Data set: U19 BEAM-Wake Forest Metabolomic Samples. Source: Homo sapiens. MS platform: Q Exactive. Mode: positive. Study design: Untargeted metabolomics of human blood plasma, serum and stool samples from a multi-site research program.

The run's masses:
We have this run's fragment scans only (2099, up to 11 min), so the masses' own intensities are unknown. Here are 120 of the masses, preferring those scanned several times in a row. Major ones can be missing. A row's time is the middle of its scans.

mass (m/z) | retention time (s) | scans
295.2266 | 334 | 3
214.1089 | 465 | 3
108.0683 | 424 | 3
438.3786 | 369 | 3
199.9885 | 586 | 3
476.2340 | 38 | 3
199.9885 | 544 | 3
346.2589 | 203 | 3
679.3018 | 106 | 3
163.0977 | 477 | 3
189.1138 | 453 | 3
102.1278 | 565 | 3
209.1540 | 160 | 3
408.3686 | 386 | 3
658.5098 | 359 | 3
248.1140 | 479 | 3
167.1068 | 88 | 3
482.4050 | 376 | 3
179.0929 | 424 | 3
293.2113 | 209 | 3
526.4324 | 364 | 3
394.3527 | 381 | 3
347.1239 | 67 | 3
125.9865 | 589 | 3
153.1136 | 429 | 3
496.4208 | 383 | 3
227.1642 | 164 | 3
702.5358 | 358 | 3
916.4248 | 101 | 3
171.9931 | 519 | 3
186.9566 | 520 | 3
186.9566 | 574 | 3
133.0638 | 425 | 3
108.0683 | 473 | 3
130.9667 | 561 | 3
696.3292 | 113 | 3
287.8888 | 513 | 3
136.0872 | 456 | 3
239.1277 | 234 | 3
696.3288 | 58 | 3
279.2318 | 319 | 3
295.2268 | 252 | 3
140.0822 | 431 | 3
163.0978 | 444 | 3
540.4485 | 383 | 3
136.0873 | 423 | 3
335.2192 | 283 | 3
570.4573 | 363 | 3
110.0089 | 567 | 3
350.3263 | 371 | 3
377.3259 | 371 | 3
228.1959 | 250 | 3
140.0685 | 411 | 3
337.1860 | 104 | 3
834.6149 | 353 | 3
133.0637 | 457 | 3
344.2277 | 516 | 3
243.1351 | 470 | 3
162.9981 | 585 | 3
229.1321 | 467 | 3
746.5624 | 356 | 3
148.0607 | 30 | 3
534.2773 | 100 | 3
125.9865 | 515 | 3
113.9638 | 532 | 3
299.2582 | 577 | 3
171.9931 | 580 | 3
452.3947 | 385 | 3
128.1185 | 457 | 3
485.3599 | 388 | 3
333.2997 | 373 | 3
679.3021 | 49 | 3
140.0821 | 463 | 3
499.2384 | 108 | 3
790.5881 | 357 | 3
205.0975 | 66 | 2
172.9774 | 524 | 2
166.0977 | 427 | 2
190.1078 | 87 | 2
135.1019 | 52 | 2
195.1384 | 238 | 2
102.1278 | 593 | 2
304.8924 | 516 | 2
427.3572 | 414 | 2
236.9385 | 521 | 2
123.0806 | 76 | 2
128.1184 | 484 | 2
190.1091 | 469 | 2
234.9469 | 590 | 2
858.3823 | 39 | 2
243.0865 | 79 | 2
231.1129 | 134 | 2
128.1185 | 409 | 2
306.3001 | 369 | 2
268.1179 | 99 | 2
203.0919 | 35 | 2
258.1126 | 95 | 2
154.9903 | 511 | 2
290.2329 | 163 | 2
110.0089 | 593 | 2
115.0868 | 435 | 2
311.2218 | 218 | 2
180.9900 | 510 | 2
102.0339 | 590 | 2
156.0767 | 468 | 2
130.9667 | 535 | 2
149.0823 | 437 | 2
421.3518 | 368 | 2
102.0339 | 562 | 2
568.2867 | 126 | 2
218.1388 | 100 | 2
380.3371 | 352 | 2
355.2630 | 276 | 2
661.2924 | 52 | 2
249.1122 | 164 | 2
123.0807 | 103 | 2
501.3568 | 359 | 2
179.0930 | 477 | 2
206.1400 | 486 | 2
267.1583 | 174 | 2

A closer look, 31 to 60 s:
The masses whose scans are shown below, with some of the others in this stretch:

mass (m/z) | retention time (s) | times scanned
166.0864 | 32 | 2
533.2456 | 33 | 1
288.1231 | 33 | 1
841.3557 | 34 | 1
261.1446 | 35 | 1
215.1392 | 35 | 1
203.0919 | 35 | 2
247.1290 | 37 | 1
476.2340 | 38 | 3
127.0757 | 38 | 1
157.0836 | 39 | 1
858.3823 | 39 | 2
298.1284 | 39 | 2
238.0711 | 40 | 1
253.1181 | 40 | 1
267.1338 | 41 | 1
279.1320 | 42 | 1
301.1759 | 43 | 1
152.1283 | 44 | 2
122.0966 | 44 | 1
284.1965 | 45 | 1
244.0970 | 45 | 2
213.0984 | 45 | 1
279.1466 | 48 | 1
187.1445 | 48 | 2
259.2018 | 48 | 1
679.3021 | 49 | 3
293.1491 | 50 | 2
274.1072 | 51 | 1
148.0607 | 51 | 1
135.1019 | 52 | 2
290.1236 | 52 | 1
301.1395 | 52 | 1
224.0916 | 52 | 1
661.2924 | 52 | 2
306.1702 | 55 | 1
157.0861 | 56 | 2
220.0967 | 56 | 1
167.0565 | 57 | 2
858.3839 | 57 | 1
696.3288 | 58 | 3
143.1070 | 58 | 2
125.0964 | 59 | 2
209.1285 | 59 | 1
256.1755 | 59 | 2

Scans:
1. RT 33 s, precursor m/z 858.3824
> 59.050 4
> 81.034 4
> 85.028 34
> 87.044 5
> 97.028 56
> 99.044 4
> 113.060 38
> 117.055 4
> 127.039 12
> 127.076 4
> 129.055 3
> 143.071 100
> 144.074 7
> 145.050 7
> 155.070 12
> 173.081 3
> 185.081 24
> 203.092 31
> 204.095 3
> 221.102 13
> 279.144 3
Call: Tentative composition C33H64NO24+.

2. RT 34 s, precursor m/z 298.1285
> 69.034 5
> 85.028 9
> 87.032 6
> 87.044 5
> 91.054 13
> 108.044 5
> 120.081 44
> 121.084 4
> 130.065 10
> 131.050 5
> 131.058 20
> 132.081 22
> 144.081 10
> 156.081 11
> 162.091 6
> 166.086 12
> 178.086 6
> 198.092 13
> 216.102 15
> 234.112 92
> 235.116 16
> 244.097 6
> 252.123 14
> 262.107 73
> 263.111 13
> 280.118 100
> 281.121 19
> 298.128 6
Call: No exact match. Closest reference: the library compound, O=CC(NC(Cc1ccccc1)C(=O)O)C(O)C(O)C(O)CO ([M+H]+ 328.1391), shifted by -30.0106 (-CH2O). Ion C14H20NO6+, neutral C14H19NO6. The scaffold is a hypothesis.

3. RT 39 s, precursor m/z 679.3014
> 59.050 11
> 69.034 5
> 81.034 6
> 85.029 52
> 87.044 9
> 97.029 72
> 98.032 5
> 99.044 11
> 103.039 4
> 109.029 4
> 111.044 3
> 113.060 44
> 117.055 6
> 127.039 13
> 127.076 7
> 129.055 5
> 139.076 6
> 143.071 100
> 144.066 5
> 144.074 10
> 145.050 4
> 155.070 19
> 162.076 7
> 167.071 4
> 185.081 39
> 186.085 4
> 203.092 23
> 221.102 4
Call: Tentative composition C27H51O19+. Another ion of the same compound would help confirm this.

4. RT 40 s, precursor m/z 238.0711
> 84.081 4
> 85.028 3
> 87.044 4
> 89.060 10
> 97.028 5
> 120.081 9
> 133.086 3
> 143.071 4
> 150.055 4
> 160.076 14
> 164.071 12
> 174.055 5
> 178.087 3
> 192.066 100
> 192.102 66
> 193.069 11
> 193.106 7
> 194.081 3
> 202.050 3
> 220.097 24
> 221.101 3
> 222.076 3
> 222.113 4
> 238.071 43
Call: Ion C11H12NO5+, likely [M+H]+ of C11H11NO5; structure open.

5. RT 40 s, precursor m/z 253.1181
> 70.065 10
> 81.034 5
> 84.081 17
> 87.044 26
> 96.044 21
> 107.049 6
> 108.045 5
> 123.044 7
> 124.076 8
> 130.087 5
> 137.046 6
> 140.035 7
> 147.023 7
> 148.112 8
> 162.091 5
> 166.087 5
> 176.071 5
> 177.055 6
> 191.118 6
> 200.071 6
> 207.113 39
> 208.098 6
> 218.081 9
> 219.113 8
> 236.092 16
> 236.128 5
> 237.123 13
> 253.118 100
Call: Composition C12H17N2O4+; not identified further.

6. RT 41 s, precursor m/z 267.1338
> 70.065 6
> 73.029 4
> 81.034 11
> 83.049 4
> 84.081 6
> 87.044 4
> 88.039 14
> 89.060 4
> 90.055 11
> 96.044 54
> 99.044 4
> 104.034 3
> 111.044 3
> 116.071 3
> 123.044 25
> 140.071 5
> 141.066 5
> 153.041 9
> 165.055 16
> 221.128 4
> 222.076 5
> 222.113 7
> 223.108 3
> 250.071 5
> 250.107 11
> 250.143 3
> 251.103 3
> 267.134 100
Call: Ion C13H19N2O4+, likely [M+H]+ of C13H18N2O4; structure open.

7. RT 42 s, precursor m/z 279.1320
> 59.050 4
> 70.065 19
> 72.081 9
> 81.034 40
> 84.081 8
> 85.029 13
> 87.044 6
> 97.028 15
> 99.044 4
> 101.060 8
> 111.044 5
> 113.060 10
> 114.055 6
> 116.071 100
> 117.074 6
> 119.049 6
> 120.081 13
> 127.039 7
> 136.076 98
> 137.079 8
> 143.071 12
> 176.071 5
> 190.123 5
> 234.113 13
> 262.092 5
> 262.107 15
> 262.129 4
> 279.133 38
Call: Neutral losses: NH3 to 262.107. Small ions: 136.076 C8H10NO+, 116.071 C5H10NO2+, 97.028 C5H5O2+, 81.034 C5H5O+, 70.065 C4H8N+. Commonly read as 136.076 (tyrosine immonium), 70.065 (proline immonium), though other structures fit.

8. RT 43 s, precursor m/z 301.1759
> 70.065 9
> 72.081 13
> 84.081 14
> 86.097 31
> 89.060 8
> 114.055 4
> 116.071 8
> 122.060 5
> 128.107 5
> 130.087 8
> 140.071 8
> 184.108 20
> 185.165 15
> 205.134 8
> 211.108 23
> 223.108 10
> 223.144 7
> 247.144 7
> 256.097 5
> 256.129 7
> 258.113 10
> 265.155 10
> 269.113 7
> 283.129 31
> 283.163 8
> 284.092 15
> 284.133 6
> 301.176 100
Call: Composition C14H25N2O5+; not identified further. Class: Carboxylic acids and derivatives. This scan alone may not settle the call.

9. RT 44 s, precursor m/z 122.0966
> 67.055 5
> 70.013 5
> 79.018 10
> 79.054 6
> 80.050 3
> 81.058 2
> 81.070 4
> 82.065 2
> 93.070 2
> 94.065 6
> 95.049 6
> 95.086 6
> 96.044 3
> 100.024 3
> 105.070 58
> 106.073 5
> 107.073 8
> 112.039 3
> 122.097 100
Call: Ion C8H12N+, likely [M+H]+ of C8H11N; structure open.
Chance of each structure for C8H11N [M+H]+: Phenethylamine, NCCc1ccccc1 0.15; 2,6-Xylidine, Cc1cccc(C)c1N 0.06; not listed 0.79

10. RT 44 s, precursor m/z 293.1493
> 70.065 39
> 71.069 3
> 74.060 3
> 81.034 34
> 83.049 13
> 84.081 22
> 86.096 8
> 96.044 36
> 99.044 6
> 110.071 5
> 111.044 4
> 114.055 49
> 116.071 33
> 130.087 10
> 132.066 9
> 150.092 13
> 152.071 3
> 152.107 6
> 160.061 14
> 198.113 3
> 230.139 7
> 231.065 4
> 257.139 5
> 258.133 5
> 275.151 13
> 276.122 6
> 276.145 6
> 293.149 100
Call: Tentative composition C15H21N2O4+. Another ion of the same compound would help confirm this.

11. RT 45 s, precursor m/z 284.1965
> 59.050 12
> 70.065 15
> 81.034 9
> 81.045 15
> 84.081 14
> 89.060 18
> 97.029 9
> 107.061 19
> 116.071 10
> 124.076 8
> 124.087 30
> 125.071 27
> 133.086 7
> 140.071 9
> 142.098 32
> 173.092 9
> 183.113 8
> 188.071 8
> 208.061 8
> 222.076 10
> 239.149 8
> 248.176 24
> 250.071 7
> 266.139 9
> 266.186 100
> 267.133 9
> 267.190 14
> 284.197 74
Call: Ion C14H26N3O3+, likely [M+H]+ of C14H25N3O3; structure open.
Chance of each structure for C14H25N3O3 [M+H]+: CCCCCC(O)CC(=O)NC(CO)Cc1cnc[nH]1 (in silico) 0.06; O=C(CCCCCCCO)NC(CO)Cc1cnc[nH]1 (in silico) 0.03; CCC(O)CCCCC(=O)NC(CO)Cc1cnc[nH]1 (in silico) 0.03; not listed 0.88

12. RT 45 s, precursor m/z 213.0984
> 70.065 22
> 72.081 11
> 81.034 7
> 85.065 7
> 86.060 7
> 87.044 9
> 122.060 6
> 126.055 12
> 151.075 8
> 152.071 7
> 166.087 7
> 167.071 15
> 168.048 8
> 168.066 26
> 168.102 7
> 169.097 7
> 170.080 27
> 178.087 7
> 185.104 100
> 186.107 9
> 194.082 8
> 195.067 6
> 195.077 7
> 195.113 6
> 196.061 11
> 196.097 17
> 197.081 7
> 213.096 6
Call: Ion C8H13N4O3+, likely [M+H]+ of C8H12N4O3; structure open. This scan alone may not settle the call.
Chance of each structure for C8H12N4O3 [M+H]+: CN(C=O)c1c(N)n(C)c(=O)n(C)c1=O 0.38; not listed 0.62

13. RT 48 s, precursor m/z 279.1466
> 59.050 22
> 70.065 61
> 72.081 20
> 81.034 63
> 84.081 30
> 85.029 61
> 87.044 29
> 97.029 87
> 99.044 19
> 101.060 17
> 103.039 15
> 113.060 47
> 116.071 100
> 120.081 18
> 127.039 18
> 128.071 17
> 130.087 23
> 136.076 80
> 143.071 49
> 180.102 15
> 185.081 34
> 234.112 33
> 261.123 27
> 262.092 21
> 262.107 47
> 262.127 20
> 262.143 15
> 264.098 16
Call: Small ions: 136.076 C8H10NO+, 116.071 C5H10NO2+, 85.029 C4H5O2+, 81.034 C5H5O+, 70.065 C4H8N+. Commonly read as 136.076 (tyrosine immonium), 70.065 (proline immonium), though other structures fit.

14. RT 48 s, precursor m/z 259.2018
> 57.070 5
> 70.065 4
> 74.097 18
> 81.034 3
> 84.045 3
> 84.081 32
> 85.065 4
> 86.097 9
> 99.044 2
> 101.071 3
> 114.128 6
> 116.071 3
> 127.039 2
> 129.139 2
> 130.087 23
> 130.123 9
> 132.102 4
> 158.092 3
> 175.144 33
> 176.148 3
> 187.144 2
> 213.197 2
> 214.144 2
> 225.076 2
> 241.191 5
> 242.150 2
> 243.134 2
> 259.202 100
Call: Ion C13H27N2O3+, likely [M+H]+ of C13H26N2O3; structure open.

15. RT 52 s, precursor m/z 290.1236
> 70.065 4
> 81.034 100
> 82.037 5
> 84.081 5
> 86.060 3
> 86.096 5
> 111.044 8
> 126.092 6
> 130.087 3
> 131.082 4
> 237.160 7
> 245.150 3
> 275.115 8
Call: Tentative composition C12H20NO7+.

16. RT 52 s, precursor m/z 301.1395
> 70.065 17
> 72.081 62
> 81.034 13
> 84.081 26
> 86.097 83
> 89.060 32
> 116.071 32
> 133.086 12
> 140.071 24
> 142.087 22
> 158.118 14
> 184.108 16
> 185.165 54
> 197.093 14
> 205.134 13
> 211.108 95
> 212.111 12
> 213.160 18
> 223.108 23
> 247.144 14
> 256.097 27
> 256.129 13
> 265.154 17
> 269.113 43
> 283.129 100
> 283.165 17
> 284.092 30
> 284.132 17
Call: Ion C13H21N2O6+, likely [M+H]+ of C13H20N2O6; structure open.

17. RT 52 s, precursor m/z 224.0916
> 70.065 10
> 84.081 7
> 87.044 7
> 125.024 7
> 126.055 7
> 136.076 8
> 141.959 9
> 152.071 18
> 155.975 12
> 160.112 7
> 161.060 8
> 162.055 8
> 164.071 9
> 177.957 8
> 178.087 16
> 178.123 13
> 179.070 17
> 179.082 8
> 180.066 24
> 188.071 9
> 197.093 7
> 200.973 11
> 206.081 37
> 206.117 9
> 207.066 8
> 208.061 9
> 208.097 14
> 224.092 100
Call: Composition C11H14NO4+; not identified further.

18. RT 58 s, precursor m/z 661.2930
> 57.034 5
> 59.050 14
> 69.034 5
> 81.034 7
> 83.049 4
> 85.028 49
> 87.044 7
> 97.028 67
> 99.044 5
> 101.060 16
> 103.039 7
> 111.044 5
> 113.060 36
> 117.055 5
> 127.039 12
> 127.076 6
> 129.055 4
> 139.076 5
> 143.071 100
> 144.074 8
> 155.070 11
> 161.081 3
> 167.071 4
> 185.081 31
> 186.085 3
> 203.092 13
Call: Tentative composition C27H49O18+.

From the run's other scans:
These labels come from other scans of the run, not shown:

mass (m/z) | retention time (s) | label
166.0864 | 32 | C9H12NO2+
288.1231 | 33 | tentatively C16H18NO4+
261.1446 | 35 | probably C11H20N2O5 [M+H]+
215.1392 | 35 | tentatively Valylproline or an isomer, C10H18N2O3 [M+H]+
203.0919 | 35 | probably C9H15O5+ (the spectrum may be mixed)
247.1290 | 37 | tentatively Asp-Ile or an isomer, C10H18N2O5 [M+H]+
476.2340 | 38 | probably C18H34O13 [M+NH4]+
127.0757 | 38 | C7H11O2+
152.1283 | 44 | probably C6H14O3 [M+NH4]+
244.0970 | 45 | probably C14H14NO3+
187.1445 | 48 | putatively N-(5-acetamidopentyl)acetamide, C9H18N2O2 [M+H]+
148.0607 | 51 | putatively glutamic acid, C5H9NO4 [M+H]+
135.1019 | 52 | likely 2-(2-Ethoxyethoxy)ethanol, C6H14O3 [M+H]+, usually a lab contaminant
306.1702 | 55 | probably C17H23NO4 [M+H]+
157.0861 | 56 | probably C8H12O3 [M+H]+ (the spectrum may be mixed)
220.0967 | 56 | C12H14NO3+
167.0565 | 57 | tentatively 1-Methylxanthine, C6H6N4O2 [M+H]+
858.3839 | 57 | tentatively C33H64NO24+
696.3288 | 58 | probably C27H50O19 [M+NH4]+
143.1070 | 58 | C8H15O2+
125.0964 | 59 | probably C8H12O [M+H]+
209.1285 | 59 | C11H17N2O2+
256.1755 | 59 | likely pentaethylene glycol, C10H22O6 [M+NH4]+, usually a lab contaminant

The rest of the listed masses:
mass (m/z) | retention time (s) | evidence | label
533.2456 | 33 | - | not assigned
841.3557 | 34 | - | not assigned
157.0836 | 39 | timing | probably [M+Na]+ of the molecule that gives 152.1283 (C6H14O3)
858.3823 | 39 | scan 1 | tentatively C33H64NO24+
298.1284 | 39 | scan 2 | probably C14H19NO6 [M+H]+
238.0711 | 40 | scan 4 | probably C11H11NO5 [M+H]+
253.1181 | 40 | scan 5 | C12H17N2O4+
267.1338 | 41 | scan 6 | probably C13H18N2O4 [M+H]+
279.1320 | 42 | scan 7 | not assigned
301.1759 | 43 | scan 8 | probably C14H25N2O5+
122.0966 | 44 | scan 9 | probably C8H11N [M+H]+
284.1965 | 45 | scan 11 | probably C14H25N3O3 [M+H]+
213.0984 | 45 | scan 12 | probably C8H12N4O3 [M+H]+
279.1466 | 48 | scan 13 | not assigned
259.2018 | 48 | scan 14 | probably C13H26N2O3 [M+H]+
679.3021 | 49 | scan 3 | tentatively C27H51O19+
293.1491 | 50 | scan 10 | tentatively C15H21N2O4+
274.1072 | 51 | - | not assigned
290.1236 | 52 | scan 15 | tentatively C12H20NO7+
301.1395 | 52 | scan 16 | probably C13H20N2O6 [M+H]+
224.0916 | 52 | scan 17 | C11H14NO4+
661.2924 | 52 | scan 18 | tentatively C27H49O18+

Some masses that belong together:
- At 44 s, 2 masses probably come from one molecule, C6H14O3: 152.1283 [M+NH4]+ and 157.0836 [M+Na]+.